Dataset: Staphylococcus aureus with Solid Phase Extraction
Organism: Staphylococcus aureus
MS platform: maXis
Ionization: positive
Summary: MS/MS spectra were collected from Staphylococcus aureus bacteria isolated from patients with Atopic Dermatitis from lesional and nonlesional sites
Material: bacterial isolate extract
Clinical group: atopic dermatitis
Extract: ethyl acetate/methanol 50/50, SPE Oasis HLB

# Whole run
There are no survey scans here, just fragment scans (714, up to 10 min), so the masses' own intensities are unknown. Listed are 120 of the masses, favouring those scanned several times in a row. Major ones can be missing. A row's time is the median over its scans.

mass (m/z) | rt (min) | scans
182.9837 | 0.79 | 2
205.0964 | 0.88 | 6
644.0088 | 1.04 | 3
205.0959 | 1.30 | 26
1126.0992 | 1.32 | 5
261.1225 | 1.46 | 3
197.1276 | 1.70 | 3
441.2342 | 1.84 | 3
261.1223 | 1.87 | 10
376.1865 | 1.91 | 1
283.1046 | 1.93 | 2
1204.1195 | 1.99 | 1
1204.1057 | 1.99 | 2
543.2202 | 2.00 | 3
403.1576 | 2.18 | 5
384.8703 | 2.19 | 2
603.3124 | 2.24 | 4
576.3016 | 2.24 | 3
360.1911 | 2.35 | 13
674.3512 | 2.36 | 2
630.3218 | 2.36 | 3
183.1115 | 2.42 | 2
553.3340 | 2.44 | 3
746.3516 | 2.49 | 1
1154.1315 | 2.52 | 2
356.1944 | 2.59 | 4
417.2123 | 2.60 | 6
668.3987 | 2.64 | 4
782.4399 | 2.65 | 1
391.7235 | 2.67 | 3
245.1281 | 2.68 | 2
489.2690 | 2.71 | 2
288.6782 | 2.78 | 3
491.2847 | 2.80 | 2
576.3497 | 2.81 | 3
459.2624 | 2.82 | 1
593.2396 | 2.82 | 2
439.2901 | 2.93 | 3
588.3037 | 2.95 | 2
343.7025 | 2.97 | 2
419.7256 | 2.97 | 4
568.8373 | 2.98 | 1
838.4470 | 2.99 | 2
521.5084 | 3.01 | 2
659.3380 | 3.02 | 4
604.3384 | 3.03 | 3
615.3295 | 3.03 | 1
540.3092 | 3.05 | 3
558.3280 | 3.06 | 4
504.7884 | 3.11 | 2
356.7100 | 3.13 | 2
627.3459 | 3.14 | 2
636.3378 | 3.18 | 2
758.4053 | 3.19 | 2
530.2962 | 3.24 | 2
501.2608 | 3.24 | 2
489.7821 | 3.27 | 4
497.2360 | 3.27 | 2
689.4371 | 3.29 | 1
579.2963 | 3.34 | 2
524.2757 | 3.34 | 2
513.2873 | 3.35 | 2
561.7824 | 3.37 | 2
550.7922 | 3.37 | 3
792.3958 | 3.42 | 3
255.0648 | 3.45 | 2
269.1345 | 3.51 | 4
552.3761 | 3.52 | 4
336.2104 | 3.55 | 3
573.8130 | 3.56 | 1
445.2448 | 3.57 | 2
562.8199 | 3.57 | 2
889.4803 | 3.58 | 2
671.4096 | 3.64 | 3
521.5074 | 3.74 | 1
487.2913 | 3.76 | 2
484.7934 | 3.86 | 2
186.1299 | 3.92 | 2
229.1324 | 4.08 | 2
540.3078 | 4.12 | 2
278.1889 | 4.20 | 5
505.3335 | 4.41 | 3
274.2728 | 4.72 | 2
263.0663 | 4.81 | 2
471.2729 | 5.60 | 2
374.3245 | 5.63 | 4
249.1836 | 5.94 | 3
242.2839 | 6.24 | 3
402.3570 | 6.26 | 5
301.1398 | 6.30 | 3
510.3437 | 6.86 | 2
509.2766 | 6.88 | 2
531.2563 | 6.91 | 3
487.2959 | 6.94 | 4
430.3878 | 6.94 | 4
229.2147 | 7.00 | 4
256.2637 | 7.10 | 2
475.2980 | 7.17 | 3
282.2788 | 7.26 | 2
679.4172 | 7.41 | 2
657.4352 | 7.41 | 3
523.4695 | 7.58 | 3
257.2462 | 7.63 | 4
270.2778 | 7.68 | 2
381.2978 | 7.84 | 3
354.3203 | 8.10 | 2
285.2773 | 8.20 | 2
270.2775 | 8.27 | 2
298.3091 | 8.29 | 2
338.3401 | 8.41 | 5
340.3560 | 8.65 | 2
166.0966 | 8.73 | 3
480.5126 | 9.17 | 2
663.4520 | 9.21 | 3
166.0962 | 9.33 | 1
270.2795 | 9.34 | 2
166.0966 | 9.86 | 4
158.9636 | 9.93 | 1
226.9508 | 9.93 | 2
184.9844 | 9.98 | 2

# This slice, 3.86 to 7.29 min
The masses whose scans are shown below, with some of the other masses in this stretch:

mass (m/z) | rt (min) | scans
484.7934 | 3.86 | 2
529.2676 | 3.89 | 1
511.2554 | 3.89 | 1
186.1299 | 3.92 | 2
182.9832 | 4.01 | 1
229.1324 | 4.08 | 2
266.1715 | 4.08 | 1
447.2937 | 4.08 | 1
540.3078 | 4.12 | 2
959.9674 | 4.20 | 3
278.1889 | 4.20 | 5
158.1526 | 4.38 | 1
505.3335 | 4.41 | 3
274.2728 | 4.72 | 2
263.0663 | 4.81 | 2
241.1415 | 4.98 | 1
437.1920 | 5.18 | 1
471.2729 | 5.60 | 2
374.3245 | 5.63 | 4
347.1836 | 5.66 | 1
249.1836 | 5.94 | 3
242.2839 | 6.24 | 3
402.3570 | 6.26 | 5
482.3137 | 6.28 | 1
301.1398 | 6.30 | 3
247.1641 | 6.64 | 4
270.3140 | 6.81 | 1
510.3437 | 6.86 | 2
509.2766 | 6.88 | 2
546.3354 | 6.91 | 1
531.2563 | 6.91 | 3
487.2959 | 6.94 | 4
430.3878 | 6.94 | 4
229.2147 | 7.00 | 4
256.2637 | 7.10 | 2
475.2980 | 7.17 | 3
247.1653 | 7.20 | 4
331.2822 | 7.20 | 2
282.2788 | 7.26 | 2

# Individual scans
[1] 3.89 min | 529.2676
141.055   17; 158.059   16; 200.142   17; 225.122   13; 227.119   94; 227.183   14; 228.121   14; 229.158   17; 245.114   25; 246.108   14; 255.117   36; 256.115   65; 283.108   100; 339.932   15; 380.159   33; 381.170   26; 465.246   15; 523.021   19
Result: Ion formula probably C27H37N4O7+. This ion alone may not settle the call. Confidence 0.51.
Assigned peaks:
- 465.246 = C26H33N4O4+ loss of CH2O2 + H2O
- 246.108 = C9H16N3O5+
- 229.158 = C16H21O+
- 227.119 = C14H15N2O+
- 225.122 = C11H17N2O3+
- 200.142 = C14H18N+
- 158.059 = C10H8NO+
- 141.055 = C7H9O3+

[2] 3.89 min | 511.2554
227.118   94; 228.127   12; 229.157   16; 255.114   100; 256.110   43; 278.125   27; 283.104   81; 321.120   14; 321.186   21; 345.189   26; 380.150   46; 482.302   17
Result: Ion formula probably C27H35N4O6+. Confidence 0.64.
Assigned peaks:
- 380.150 = C22H22NO5+
- 345.189 = C18H25N4O3+
- 321.186 = C22H25O2+
- 229.157 = C16H21O+
- 227.118 = C14H15N2O+

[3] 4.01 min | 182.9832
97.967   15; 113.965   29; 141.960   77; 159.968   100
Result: Reads as inorganic or metal-containing ion. Confidence 0.80.

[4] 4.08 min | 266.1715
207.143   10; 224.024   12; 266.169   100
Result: Ion formula C13H25NNaO3+; adduct and structure open. This ion alone may not settle the call.

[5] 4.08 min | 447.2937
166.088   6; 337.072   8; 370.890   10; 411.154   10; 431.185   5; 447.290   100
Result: Ion formula probably C21H44NaO8+. This ion alone may not settle the call.

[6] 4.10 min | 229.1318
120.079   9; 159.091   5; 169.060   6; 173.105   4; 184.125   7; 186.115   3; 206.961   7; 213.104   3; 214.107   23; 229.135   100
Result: [M+H]+ of C14H16N2O; best candidate, uncertain: Aureusimine B, CC(C)c1ncc(Cc2ccccc2)[nH]c1=O. A better scan would help confirm this. Confidence 0.61.
Assigned peaks:
- 229.135 = precursor
- 173.105 = C11H13N2+ loss of C3H4O
- 159.091 = C10H11N2+ loss of C4H6O
- 120.079 = C8H10N+
Structure candidates for C14H16N2O [M+H]+, most likely first:
- Aureusimine B, CC(C)c1ncc(Cc2ccccc2)[nH]c1=O 0.61
- not listed 0.39

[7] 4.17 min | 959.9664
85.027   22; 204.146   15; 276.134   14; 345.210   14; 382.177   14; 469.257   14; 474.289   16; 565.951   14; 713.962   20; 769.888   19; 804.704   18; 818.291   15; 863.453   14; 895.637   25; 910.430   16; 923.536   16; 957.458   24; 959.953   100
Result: No confident formula. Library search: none.

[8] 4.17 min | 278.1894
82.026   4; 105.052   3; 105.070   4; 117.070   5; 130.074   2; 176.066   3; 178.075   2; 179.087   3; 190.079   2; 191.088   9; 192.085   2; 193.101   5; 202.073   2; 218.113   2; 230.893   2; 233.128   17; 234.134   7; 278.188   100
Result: Ion formula C20H24N+; adduct and structure open.

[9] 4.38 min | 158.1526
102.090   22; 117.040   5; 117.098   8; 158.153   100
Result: C9H20NO+; most likely C9H19NO as [M+H]+. No structure assigned. Confidence 0.83.
Assigned peaks:
- 158.153 = precursor
- 102.090 = C5H12NO+ loss of C4H8

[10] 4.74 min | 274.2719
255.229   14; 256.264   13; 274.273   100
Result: Ion formula C16H36NO2+; adduct and structure open. A better scan would help confirm this.

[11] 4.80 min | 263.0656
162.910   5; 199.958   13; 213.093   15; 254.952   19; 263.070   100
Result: Ion formula C15H12NaO3+; adduct and structure open. This ion alone may not settle the call.

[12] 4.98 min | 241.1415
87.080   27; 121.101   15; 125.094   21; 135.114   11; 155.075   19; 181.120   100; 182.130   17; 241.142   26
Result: Losses from the precursor: C2H4O2 to 181.120. Fragments with one fitting formula: 121.101 C9H13+. Ranked ion formulas (unconfirmed): C13H21O4+ 0.33. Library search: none.

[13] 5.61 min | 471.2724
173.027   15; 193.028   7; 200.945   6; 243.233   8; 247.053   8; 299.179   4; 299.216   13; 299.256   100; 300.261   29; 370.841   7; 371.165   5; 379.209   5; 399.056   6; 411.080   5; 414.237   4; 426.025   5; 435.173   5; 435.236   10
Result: Likely the lipid LPG 15:0 (C21H43O9P, [M+H]+). Confidence 0.77.
Assigned peaks:
- 299.256 = C18H35O3+
- 243.233 = C15H31O2+

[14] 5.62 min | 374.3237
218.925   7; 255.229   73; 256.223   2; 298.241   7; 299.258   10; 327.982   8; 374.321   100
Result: Ion formula probably C21H44NO4+. A better scan would help confirm this. Confidence 0.71.
Assigned peaks:
- 299.258 = C18H35O3+ loss of C3H9NO
- 255.229 = C16H31O2+

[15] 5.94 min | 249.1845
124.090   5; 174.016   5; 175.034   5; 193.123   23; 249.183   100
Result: Ion formula probably C16H25O2+. Confidence 0.62.
Assigned peaks:
- 249.183 = precursor
- 193.123 = C12H17O2+ loss of C4H8

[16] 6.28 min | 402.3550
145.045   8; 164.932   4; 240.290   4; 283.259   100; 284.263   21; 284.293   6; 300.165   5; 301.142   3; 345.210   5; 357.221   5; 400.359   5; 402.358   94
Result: [M]+ of C23H48NO4; a weak lead is 2-hexadecanoyloxyethyl-bis(2-hydroxyethyl)-methylazanium, CCCCCCCCCCCCCCCC(=O)OCC[N+](C)(CCO)CCO or something close to it. A better scan would help confirm this. Confidence 0.64.
Assigned peaks:
- 402.358 = precursor
- 284.293 = C18H38NO+
- 283.259 = C18H35O2+

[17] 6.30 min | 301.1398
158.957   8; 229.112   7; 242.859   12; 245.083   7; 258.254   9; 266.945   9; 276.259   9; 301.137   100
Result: Ion formula probably C16H22NaO4+. A better scan would help confirm this.

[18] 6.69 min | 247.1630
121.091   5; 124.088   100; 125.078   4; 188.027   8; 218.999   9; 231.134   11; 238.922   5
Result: Ion formula probably C12H19N6+. A better scan would help confirm this. Confidence 0.82.
Assigned peaks:
- 231.134 = C11H15N6+ loss of CH4
- 124.088 = C6H10N3+

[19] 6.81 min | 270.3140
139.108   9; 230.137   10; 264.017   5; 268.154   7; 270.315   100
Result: Ion formula probably C18H40N+.

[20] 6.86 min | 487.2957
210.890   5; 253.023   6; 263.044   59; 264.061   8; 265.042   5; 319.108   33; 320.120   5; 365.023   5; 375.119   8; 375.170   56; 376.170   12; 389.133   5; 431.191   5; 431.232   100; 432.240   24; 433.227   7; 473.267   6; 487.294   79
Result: [M+H]+ of C29H43O4P; best candidate, uncertain: CC(C)(C)c1cc2c(c(C(C)(C)C)c1)OP(=O)(O)Oc1c(cc(C(C)(C)C)cc1C(C)(C)C)C2. Confidence 0.54. Class: Organic phosphoric acids and derivatives.
Assigned peaks:
- 487.294 = precursor
- 431.232 = C25H36O4P+ loss of C4H8
- 375.170 = C21H28O4P+
- 319.108 = C17H20O4P+
- 263.044 = C13H12O4P+
Structure candidates for C29H43O4P [M+H]+, most likely first:
- CC(C)(C)c1cc2c(c(C(C)(C)C)c1)OP(=O)(O)Oc1c(cc(C(C)(C)C)cc1C(C)(C)C)C2 0.54
- COP1(=O)Oc2c(cc(C(C)(C)C)cc2C(C)(C)C)-c2cc(C(C)(C)C)cc(C(C)(C)C)c2O1 0.03
- CC(C)(C)c1cc(C(C)(C)C)c2cc1Cc1cc(c(C(C)(C)C)cc1C(C)(C)C)OP(=O)(O)O2 0.03
- not listed 0.40

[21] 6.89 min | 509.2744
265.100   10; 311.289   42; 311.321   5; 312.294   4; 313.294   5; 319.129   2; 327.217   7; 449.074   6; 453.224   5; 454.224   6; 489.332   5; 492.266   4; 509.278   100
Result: Comes out with scan 20, and the two masses fit one molecule, C29H43O4P, as [M+H]+ there and [M+Na]+ here. So this ion is probably C29H43NaO4P+.

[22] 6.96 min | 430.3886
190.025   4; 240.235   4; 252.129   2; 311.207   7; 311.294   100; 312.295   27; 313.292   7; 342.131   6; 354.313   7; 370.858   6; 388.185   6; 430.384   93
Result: [M]+ of C25H52NO4; a weak lead is bis(2-hydroxyethyl)-methyl-(2-octadecanoyloxyethyl)azanium, CCCCCCCCCCCCCCCCCC(=O)OCC[N+](C)(CCO)CCO or something close to it. Confidence 0.59.
Assigned peaks:
- 430.384 = precursor
- 311.294 = C20H39O2+

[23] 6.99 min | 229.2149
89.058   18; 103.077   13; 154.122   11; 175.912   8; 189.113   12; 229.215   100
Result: C14H29O2+; most likely C14H28O2 as [M+H]+. No structure assigned.

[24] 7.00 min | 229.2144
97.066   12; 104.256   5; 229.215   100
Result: C14H29O2+; most likely C14H28O2 as [M+H]+. No structure assigned. Confidence 0.90. Class: Fatty Acyls. A better scan would help confirm this.
Assigned peaks:
- 229.215 = precursor
- 97.066 = C6H9O+
Structure candidates for C14H28O2 [M+H]+, most likely first:
- Ethyl dodecanoate, CCCCCCCCCCCC(=O)OCC 0.40
- Myristic acid, CCCCCCCCCCCCCC(=O)O 0.07
- Dodecyl acetate, CCCCCCCCCCCCOC(C)=O 0.06
- not listed 0.47

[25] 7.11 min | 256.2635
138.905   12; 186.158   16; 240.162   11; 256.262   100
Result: Ion formula probably C16H34NO+.

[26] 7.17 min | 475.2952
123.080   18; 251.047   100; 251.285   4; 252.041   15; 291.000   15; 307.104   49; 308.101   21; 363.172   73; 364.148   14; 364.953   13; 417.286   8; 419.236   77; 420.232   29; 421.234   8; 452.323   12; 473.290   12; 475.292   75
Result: [M+H]+ of C28H43O4P; best candidate, uncertain: bis(2,4-ditert-butylphenyl) hydrogen phosphate, CC(C)(C)c1ccc(OP(=O)(O)Oc2ccc(C(C)(C)C)cc2C(C)(C)C)c(C(C)(C)C)c1. A better scan would help confirm this. Confidence 0.53.
Assigned peaks:
- 419.236 = C24H36O4P+ loss of C4H8
- 363.172 = C20H28O4P+
- 123.080 = C8H11O+
Structure candidates for C28H43O4P [M+H]+, most likely first:
- bis(2,4-ditert-butylphenyl) hydrogen phosphate, CC(C)(C)c1ccc(OP(=O)(O)Oc2ccc(C(C)(C)C)cc2C(C)(C)C)c(C(C)(C)C)c1 0.53
- bis(3,5-ditert-butylphenyl) hydrogen phosphate, CC(C)(C)c1cc(OP(=O)(O)Oc2cc(C(C)(C)C)cc(C(C)(C)C)c2)cc(C(C)(C)C)c1 0.03
- not listed 0.44

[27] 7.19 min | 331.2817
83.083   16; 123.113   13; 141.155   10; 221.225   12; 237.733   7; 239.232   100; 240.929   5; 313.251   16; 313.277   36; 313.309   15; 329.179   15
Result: Ion formula probably C19H39O4+. Much of the strong signal is not assigned to this ion.

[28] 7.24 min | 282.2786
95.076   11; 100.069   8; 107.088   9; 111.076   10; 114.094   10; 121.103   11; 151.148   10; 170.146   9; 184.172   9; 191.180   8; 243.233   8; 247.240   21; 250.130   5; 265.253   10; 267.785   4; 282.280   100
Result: Ion formula probably C18H36NO+.

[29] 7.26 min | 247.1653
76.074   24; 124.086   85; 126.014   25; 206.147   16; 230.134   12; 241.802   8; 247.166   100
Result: Ion formula C12H19N6+; adduct and structure open. A better scan would help confirm this. Confidence 0.94.
Assigned peaks:
- 247.166 = precursor
- 124.086 = C6H10N3+

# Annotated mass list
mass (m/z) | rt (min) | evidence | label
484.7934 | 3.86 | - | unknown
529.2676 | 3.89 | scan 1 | tentatively C27H37N4O7+
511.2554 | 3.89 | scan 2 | tentatively C27H35N4O6+
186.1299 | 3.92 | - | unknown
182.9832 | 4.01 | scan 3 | probably an inorganic or metal-containing ion
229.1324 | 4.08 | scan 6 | tentatively Aureusimine B, C14H16N2O [M+H]+
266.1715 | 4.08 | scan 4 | probably C13H25NNaO3+
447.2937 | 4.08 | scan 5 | tentatively C21H44NaO8+
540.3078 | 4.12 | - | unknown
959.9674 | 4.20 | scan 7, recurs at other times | unknown (perhaps background, or a peak's tail)
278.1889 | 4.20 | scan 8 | probably C20H24N+
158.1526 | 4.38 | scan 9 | probably C9H19NO [M+H]+
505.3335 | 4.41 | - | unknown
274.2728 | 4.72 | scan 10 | probably C16H36NO2+
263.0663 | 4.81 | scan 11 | probably C15H12NaO3+
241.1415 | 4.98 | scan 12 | unknown
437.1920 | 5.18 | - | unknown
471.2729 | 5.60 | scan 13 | likely LPG 15:0, C21H43O9P [M+H]+
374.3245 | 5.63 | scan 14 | tentatively C21H44NO4+
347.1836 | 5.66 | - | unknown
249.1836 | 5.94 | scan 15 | tentatively C16H25O2+
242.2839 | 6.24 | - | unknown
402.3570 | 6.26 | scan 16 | tentatively 2-hexadecanoyloxyethyl-bis(2-hydroxyethyl)-methylazanium or an isomer, C23H48NO4 [M]+, usually a lab contaminant
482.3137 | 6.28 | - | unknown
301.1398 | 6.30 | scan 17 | tentatively C16H22NaO4+
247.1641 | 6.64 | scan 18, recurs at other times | tentatively C12H19N6+ (perhaps background, or a peak's tail)
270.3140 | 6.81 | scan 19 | tentatively C18H40N+
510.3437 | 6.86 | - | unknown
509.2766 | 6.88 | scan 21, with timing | probably [M+Na]+ of the molecule that gives 487.2959 (C29H43O4P), usually a lab contaminant
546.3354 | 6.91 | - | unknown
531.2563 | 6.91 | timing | probably [M+2Na-H]+ of the molecule that gives 487.2959 (C29H43O4P), usually a lab contaminant
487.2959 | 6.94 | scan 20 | tentatively CC(C)(C)c1cc2c(c(C(C)(C)C)c1)OP(=O)(O)Oc1c(cc(C(C)(C)C)cc1C(C)(C)C)C2, C29H43O4P [M+H]+, usually a lab contaminant
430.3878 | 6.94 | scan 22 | tentatively bis(2-hydroxyethyl)-methyl-(2-octadecanoyloxyethyl)azanium or an isomer, C25H52NO4 [M]+, usually a lab contaminant
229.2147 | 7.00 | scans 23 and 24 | probably C14H28O2 [M+H]+
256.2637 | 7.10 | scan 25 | tentatively C16H34NO+
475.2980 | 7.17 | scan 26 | tentatively bis(2,4-ditert-butylphenyl) hydrogen phosphate, C28H43O4P [M+H]+, usually a lab contaminant
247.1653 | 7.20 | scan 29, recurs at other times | probably C12H19N6+ (perhaps background, or a peak's tail)
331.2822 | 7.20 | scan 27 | tentatively C19H39O4+ (the spectrum may be mixed)
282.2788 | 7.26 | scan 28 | tentatively C18H36NO+

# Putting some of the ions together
- At 6.94 min, 3 masses probably come from one molecule, tentatively CC(C)(C)c1cc2c(c(C(C)(C)C)c1)OP(=O)(O)Oc1c(cc(C(C)(C)C)cc1C(C)(C)C)C2 (C29H43O4P), usually a lab contaminant: 487.2959 [M+H]+, 509.2766 [M+Na]+ and 531.2563 [M+2Na-H]+.